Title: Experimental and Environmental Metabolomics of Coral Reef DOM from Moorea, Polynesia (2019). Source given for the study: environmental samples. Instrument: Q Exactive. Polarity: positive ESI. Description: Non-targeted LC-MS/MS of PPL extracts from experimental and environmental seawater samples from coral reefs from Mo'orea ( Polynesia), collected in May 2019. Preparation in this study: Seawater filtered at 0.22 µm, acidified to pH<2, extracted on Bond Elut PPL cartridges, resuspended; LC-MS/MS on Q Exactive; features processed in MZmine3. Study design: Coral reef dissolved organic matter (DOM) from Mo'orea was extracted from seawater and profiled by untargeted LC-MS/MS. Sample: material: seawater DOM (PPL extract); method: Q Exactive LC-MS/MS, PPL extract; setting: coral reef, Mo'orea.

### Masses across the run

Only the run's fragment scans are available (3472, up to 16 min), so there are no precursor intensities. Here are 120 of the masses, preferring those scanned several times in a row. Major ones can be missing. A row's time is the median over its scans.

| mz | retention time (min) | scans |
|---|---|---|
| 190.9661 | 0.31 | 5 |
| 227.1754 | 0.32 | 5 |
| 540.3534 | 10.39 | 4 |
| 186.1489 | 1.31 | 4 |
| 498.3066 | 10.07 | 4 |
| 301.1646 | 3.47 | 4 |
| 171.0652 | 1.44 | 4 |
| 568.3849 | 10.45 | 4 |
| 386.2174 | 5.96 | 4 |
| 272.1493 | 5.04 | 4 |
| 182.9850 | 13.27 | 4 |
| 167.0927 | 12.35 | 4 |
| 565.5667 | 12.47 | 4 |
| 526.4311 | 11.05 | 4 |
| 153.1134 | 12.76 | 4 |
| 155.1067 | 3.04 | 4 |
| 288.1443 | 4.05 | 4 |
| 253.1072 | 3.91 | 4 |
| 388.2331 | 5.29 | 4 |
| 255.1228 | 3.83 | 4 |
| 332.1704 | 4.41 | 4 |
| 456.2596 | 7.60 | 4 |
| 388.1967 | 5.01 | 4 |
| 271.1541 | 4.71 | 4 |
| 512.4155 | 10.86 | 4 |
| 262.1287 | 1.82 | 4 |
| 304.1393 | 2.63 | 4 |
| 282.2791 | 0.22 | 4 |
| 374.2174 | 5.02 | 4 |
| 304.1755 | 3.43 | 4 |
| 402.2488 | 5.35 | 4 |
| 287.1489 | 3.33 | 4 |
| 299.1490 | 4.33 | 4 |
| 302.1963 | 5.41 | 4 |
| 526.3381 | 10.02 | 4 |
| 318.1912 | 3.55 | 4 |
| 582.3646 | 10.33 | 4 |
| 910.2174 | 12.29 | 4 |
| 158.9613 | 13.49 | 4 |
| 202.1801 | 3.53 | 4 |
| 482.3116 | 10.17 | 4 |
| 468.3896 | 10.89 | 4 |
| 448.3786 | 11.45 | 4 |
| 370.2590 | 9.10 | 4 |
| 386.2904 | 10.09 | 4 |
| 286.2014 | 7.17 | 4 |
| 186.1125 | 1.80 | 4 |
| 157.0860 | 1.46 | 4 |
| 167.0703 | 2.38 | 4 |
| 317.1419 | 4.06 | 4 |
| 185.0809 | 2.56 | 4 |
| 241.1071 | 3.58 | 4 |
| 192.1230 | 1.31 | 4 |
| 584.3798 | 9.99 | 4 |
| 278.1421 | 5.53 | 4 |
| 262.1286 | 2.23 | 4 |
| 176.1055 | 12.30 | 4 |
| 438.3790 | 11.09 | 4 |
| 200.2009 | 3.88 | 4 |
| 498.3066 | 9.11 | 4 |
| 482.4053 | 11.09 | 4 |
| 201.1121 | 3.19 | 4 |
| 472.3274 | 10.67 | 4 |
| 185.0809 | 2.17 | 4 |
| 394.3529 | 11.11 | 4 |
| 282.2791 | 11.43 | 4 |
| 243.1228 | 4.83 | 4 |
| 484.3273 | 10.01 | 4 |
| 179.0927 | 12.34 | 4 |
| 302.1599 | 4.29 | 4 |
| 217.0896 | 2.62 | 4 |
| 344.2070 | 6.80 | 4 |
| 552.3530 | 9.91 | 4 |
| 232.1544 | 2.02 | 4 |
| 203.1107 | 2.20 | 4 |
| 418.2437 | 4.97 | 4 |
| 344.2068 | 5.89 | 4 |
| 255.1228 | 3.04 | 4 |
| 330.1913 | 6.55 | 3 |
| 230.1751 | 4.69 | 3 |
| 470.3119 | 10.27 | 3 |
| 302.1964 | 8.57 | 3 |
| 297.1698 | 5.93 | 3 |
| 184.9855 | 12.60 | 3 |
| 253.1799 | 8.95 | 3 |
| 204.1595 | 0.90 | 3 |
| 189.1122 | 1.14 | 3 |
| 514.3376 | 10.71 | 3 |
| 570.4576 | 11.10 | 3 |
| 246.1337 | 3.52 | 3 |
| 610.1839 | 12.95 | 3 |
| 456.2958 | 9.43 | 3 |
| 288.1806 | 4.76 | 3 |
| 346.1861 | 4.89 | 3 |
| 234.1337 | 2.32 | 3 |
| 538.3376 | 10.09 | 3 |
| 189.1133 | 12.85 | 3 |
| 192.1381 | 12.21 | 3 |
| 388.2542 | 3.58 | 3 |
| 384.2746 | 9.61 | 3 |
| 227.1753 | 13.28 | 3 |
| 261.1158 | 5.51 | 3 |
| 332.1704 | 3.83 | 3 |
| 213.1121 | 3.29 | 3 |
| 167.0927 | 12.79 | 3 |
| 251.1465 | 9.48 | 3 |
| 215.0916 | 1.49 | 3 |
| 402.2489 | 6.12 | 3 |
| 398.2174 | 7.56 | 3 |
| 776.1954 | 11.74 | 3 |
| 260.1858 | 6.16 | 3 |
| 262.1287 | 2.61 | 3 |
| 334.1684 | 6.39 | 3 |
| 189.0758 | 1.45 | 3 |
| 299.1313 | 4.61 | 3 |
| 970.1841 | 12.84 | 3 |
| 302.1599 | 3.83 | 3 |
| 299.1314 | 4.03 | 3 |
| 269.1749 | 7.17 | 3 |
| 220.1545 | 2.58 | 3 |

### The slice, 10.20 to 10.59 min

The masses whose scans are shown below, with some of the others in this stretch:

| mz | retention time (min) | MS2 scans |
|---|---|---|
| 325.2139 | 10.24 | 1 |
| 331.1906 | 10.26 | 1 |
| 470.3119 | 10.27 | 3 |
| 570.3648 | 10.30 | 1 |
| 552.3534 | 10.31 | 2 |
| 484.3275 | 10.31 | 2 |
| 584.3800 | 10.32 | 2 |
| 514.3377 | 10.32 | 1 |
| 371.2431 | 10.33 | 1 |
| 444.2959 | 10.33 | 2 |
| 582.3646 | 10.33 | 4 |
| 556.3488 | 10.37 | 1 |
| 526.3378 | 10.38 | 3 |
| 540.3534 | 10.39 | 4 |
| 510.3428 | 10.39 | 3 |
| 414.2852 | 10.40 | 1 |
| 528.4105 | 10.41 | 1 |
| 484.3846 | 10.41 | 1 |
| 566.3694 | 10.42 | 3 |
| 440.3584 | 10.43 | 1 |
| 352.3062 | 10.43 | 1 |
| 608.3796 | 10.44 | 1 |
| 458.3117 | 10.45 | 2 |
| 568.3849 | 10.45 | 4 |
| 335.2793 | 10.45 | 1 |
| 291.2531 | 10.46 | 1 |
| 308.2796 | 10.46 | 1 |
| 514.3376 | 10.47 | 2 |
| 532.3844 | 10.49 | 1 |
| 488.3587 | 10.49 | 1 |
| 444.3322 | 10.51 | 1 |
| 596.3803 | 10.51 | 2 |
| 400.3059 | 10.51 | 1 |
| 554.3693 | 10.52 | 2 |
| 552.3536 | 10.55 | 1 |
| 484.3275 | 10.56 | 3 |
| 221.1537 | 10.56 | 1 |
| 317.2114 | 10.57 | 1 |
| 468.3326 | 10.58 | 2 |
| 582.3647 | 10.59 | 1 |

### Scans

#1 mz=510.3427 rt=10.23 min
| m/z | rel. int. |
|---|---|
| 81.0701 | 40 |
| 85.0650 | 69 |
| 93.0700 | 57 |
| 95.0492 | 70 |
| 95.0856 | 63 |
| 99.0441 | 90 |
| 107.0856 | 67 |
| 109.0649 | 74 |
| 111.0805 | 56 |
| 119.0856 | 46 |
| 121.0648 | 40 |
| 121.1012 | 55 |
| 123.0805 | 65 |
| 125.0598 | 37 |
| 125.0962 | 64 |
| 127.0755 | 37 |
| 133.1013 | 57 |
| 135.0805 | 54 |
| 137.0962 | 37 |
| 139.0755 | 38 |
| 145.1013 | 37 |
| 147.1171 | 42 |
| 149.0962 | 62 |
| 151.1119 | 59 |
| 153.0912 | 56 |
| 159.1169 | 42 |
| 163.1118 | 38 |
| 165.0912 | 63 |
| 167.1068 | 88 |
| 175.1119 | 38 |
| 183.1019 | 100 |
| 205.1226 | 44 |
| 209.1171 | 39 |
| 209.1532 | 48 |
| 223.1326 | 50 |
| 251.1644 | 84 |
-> Assigned ions: 251.1644 C15H23O3+, 99.0441 C5H7O2+. C28H48NO7+; most likely C28H44O7 as [M+NH4]+. No structure assigned. (p = 0.96)

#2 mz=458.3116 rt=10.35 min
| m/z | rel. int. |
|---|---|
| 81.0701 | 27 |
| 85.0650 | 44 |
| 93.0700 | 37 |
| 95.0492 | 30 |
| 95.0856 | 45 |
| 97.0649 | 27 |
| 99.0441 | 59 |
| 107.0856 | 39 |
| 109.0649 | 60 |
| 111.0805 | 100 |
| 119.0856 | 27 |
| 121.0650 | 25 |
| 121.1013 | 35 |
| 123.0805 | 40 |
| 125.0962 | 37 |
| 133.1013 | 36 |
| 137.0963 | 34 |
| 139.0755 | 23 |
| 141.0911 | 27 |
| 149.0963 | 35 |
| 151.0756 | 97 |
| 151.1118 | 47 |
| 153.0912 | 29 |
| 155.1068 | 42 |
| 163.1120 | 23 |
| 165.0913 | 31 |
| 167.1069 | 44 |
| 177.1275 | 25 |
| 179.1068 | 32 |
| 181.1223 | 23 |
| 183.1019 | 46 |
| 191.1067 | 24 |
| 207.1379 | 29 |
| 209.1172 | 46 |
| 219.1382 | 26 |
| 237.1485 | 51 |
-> Peaks explained: 111.0805 C7H11O+, 109.0649 C7H9O+, 99.0441 C5H7O2+. C24H44NO7+; most likely C24H40O7 as [M+NH4]+. No structure assigned. (p = 0.94)

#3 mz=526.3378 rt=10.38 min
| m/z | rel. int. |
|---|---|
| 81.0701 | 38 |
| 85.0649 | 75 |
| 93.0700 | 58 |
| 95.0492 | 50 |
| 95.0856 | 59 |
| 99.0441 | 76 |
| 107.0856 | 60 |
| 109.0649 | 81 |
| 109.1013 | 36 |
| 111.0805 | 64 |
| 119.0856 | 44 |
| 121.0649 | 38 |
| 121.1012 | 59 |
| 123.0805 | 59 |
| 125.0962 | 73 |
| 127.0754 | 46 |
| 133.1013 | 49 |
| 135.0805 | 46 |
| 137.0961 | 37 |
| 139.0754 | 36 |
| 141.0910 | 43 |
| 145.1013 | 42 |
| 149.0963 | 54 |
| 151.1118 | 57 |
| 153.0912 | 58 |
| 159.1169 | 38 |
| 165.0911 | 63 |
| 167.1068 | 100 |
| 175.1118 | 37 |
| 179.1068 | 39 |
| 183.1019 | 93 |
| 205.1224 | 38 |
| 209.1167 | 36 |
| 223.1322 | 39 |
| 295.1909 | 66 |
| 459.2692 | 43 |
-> C28H48NO8+; most likely C28H44O8 as [M+NH4]+. No structure assigned. (p = 0.90)

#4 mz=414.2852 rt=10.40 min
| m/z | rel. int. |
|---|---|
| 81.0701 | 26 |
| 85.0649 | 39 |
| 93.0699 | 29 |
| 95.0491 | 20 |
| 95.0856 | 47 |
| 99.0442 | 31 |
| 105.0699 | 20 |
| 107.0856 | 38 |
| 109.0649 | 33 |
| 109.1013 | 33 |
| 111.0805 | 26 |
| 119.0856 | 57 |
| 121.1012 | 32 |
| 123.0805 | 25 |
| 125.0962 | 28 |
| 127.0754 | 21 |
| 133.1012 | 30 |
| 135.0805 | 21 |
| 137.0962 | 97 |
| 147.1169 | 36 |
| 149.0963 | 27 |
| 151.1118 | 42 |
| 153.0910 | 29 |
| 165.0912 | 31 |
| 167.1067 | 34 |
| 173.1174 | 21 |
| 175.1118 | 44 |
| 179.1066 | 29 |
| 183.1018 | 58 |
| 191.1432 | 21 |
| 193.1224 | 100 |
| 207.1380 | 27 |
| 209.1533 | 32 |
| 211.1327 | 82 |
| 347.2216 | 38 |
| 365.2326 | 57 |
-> Peaks explained: 365.2326 C21H33O5+, 211.1327 C12H19O3+, 193.1224 C12H17O2+. C22H40NO6+; most likely C22H36O6 as [M+NH4]+. No structure assigned. (p = 0.97)

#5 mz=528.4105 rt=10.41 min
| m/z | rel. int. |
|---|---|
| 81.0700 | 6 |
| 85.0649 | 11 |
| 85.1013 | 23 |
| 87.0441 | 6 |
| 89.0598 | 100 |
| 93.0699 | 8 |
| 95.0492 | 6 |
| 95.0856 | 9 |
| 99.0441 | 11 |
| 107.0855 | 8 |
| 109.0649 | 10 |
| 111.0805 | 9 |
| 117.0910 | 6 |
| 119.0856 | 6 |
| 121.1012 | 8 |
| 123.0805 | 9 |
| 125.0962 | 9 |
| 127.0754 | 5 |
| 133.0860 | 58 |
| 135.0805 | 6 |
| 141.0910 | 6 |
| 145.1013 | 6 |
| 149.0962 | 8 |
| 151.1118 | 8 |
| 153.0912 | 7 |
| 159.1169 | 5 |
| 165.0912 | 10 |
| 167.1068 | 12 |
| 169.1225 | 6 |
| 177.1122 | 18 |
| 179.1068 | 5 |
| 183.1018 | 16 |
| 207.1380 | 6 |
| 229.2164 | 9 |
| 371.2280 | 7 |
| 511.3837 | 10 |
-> Assigned ions: 89.0598 C4H9O2+, 85.1013 C6H13+. C26H58NO9+; most likely C26H54O9 as [M+NH4]+. No structure assigned. (p = 0.94). Class: Organooxygen compounds.
Chance of each structure for C26H54O9 [M+NH4]+: CCCCCCCCCCOCCOCCOCCOCCOCCOCCOCCOCCO, p=0.46; CC(C)CCCCCCCOCCOCCOCCOCCOCCOCCOCCOCCO, p=0.05; something else, p=0.49

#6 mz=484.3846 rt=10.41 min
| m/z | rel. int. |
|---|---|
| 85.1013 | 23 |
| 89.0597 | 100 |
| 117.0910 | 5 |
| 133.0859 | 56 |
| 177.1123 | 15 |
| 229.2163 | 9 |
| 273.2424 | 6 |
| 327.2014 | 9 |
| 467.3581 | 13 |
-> C24H54NO8+; most likely C24H50O8 as [M+NH4]+. No structure assigned. (p = 0.98). Class: Organooxygen compounds.
Chance of each structure for C24H50O8 [M+NH4]+: CCCCCCCCCCOCCOCCOCCOCCOCCOCCOCCO, p=0.50; something else, p=0.50

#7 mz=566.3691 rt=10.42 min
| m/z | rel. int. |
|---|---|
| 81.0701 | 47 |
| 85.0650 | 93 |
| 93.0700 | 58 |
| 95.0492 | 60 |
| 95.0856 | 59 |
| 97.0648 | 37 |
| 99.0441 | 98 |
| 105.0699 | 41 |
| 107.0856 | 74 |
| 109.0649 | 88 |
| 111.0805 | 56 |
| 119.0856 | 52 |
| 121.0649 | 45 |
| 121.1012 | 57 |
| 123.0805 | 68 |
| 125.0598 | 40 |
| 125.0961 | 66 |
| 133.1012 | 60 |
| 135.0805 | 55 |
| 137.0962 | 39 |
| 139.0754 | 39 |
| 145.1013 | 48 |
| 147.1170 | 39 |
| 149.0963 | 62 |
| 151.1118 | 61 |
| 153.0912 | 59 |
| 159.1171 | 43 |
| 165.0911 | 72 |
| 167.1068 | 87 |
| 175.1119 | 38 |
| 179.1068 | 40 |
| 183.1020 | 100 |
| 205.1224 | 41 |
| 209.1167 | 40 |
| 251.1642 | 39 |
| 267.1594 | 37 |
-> Composition C31H52NO8+; not identified further. (p = 0.99)

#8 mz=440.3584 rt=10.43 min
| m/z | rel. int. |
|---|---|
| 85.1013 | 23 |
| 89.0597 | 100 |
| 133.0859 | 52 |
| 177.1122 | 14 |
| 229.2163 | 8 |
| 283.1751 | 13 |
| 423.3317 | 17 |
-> Fragment formulas: 89.0597 C4H9O2+, 85.1013 C6H13+. C22H50NO7+; most likely C22H46O7 as [M+NH4]+. No structure assigned. (p = 1.00). Class: Organooxygen compounds.
Chance of each structure for C22H46O7 [M+NH4]+: CCCCCCCCCCOCCOCCOCCOCCOCCOCCO, p=0.45; CC(C)CCCCCCCOCCOCCOCCOCCOCCOCCO, p=0.06; something else, p=0.49

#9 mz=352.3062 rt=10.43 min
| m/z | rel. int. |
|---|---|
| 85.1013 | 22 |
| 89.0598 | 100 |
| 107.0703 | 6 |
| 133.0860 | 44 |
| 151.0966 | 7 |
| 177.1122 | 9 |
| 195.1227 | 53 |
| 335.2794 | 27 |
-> Assigned ions: 335.2794 C18H39O5+, 195.1227 C8H19O5+, 85.1013 C6H13+. C18H42NO5+; most likely C18H38O5 as [M+NH4]+. No structure assigned. (p = 0.99). Class: Organooxygen compounds.
Chance of each structure for C18H38O5 [M+NH4]+: 2-[2-[2-(2-decoxyethoxy)ethoxy]ethoxy]ethanol, CCCCCCCCCCOCCOCCOCCOCCO, p=0.37; 2-[2-[2-[2-(8-methylnonoxy)ethoxy]ethoxy]ethoxy]ethanol, CC(C)CCCCCCCOCCOCCOCCOCCO, p=0.05; something else, p=0.58

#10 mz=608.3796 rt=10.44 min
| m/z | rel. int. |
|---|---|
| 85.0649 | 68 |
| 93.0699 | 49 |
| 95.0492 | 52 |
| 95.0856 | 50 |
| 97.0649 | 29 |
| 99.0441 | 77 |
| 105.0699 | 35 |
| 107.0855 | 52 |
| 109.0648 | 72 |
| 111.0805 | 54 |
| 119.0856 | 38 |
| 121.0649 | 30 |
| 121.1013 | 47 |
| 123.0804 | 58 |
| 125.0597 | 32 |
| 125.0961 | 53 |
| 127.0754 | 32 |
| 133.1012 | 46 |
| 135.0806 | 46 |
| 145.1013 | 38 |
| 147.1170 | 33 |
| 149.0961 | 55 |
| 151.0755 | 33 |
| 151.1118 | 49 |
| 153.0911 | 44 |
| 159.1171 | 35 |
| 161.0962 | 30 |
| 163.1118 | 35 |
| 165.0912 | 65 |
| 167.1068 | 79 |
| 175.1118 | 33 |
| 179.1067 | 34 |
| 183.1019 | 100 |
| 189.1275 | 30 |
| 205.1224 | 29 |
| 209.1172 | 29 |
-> Fragments: 111.0805 C7H11O+, 109.0648 C7H9O+, 107.0855 C8H11+, 99.0441 C5H7O2+, 95.0492 C6H7O+, 85.0649 C5H9O+. C33H54NO9+; most likely C33H50O9 as [M+NH4]+. No structure assigned. (p = 0.96)

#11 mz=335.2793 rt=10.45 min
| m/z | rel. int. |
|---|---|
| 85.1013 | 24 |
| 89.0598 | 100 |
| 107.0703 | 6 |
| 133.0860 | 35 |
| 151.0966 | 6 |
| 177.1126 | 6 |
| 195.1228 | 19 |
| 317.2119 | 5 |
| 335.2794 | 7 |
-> Elutes with scan 9, and the two masses fit one molecule, C18H38O5, as [M+NH4]+ there and [M+H]+ here. The ion is then C18H39O5+.

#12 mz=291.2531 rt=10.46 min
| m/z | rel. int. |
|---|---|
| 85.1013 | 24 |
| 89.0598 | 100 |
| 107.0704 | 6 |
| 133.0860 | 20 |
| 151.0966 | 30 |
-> Fragments: 151.0966 C6H15O4+, 107.0704 C4H11O3+, 85.1013 C6H13+. C16H35O4+; most likely C16H34O4 as [M+H]+. No structure assigned. (p = 0.95) Class: Organooxygen compounds.

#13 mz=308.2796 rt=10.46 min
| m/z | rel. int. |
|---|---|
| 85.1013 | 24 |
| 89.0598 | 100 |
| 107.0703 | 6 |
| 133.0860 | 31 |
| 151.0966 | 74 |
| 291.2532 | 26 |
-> Comes out with scan 12, and the two masses fit one molecule, C16H34O4, as [M+H]+ there and [M+NH4]+ here. Precursor loses NH3 to 291.2532. Assigned ions: 291.2532 C16H35O4+, 151.0966 C6H15O4+, 85.1013 C6H13+. [M+NH4]+ of C16H34O4; a weak lead is 2-[2-(2-decoxyethoxy)ethoxy]ethanol, CCCCCCCCCCOCCOCCOCCO or something close to it. (p = 0.56) Class: Organooxygen compounds.

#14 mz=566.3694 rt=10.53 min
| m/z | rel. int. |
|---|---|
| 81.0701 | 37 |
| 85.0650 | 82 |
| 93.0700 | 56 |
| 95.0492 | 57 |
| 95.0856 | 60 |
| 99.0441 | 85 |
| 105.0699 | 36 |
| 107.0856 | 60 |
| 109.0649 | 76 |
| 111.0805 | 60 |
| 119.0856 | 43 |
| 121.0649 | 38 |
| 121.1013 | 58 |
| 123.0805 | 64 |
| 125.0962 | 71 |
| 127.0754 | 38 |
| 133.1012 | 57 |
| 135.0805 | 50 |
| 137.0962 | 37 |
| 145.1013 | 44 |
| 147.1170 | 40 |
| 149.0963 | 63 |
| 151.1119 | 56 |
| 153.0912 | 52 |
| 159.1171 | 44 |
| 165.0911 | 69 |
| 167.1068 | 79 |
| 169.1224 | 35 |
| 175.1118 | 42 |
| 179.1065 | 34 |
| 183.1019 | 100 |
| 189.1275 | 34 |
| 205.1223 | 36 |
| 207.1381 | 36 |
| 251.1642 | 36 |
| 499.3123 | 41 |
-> Assigned product ions: 111.0805 C7H11O+, 109.0649 C7H9O+, 99.0441 C5H7O2+, 85.0650 C5H9O+. C31H52NO8+; most likely C31H48O8 as [M+NH4]+. No structure assigned. (p = 0.97)

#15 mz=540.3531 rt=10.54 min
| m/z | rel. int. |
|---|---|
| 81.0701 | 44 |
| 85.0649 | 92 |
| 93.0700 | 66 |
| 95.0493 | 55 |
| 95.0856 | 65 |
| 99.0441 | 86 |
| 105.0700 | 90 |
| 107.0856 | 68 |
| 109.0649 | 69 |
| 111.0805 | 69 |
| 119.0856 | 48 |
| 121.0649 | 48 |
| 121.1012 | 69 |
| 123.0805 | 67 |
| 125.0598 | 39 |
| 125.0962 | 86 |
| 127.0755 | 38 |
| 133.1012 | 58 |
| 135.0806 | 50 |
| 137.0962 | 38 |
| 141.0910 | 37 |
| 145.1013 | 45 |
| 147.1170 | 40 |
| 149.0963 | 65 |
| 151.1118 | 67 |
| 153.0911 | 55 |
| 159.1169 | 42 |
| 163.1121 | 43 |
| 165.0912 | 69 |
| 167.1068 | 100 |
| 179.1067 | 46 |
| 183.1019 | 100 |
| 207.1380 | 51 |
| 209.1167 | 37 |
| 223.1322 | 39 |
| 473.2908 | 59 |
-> Fragments: 105.0700 C8H9+, 99.0441 C5H7O2+, 85.0649 C5H9O+. C29H50NO8+; most likely C29H46O8 as [M+NH4]+. No structure assigned. (p = 0.90)

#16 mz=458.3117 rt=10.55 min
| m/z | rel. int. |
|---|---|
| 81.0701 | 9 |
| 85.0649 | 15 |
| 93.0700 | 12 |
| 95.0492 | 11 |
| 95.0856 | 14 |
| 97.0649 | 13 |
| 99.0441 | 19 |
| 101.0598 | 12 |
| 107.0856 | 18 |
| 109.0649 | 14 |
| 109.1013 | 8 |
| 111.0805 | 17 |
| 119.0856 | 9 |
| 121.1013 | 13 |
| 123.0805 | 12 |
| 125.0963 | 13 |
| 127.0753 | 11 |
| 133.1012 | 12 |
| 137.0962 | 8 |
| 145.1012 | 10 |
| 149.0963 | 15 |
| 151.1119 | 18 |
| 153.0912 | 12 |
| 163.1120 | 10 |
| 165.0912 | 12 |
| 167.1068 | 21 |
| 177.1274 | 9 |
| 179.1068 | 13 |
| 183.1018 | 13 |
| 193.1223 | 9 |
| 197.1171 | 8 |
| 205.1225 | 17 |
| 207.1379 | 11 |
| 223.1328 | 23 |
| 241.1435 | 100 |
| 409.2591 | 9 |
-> C24H44NO7+; most likely C24H40O7 as [M+NH4]+. No structure assigned. (p = 0.94)

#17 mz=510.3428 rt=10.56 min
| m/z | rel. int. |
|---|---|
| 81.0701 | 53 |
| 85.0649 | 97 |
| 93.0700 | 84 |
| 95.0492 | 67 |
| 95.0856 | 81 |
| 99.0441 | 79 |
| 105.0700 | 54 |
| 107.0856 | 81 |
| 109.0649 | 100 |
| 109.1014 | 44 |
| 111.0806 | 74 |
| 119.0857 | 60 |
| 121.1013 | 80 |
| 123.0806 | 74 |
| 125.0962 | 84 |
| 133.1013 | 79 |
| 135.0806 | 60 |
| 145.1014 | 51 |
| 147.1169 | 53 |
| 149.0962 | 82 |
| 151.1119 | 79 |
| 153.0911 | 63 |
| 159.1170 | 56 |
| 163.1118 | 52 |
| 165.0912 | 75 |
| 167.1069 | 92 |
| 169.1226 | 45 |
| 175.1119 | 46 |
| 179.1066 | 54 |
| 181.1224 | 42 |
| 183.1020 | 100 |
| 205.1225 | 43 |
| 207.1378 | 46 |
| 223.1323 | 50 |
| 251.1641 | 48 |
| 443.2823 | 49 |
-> Assigned ions: 109.0649 C7H9O+, 107.0856 C8H11+, 93.0700 C7H9+, 85.0649 C5H9O+. C28H48NO7+; most likely C28H44O7 as [M+NH4]+. No structure assigned. (p = 0.96)

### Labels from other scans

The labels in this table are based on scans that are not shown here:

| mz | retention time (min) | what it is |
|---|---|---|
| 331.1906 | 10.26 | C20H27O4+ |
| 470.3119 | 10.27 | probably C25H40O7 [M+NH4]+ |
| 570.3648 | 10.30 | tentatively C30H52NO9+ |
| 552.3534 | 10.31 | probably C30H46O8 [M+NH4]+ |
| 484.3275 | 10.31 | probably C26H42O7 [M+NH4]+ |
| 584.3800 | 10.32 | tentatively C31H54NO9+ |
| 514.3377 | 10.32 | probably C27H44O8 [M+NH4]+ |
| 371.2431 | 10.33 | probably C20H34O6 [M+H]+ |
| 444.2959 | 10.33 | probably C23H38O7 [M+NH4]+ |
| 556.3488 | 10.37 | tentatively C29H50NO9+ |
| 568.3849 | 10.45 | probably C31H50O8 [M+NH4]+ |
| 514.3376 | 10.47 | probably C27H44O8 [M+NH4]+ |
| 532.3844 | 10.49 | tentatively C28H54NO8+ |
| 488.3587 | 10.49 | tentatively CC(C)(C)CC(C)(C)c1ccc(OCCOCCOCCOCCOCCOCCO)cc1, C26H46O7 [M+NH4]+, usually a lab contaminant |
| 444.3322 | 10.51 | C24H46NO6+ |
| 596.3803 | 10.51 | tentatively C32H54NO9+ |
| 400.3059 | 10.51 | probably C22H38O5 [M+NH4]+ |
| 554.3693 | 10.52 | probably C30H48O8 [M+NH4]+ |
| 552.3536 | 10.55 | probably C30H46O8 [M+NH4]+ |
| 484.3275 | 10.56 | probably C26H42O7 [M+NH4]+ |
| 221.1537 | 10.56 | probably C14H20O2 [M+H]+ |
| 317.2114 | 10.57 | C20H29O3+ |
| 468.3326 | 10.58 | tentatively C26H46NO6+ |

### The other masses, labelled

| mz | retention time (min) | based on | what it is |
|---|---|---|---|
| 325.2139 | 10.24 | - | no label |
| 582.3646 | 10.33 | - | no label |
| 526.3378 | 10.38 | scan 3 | probably C28H44O8 [M+NH4]+ |
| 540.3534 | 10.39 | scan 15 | probably C29H46O8 [M+NH4]+ |
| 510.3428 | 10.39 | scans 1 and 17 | probably C28H44O7 [M+NH4]+ |
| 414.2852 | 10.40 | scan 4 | probably C22H36O6 [M+NH4]+ |
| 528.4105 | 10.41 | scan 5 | probably C26H54O9 [M+NH4]+, in a PEG-type series, so probably a contaminant |
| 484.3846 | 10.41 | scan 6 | probably C24H50O8 [M+NH4]+, in a PEG-type series, so probably a contaminant |
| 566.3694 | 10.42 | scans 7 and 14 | probably C31H48O8 [M+NH4]+ |
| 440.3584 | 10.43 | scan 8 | probably C22H46O7 [M+NH4]+, in a PEG-type series, so probably a contaminant |
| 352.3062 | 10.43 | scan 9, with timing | probably [M+NH4]+ of the molecule that gives 335.2793 (C18H38O5) |
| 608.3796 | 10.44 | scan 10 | probably C33H50O9 [M+NH4]+ |
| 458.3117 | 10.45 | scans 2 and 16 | probably C24H40O7 [M+NH4]+ |
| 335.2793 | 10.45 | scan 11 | probably C18H38O5 [M+H]+ |
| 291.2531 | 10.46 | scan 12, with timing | probably [M+H]+ of the molecule that gives 308.2796 (tentatively 2-[2-(2-decoxyethoxy)ethoxy]ethanol or an isomer), usually a lab contaminant |
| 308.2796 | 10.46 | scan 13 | tentatively 2-[2-(2-decoxyethoxy)ethoxy]ethanol or an isomer, C16H34O4 [M+NH4]+, usually a lab contaminant |
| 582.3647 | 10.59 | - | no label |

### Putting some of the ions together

- At 10.45 min, 2 masses probably come from one molecule, C18H38O5: 335.2793 [M+H]+ and 352.3062 [M+NH4]+.
- At 10.46 min, 2 masses probably come from one molecule, tentatively 2-[2-(2-decoxyethoxy)ethoxy]ethanol or an isomer (C16H34O4), usually a lab contaminant: 308.2796 [M+NH4]+ and 291.2531 [M+H]+.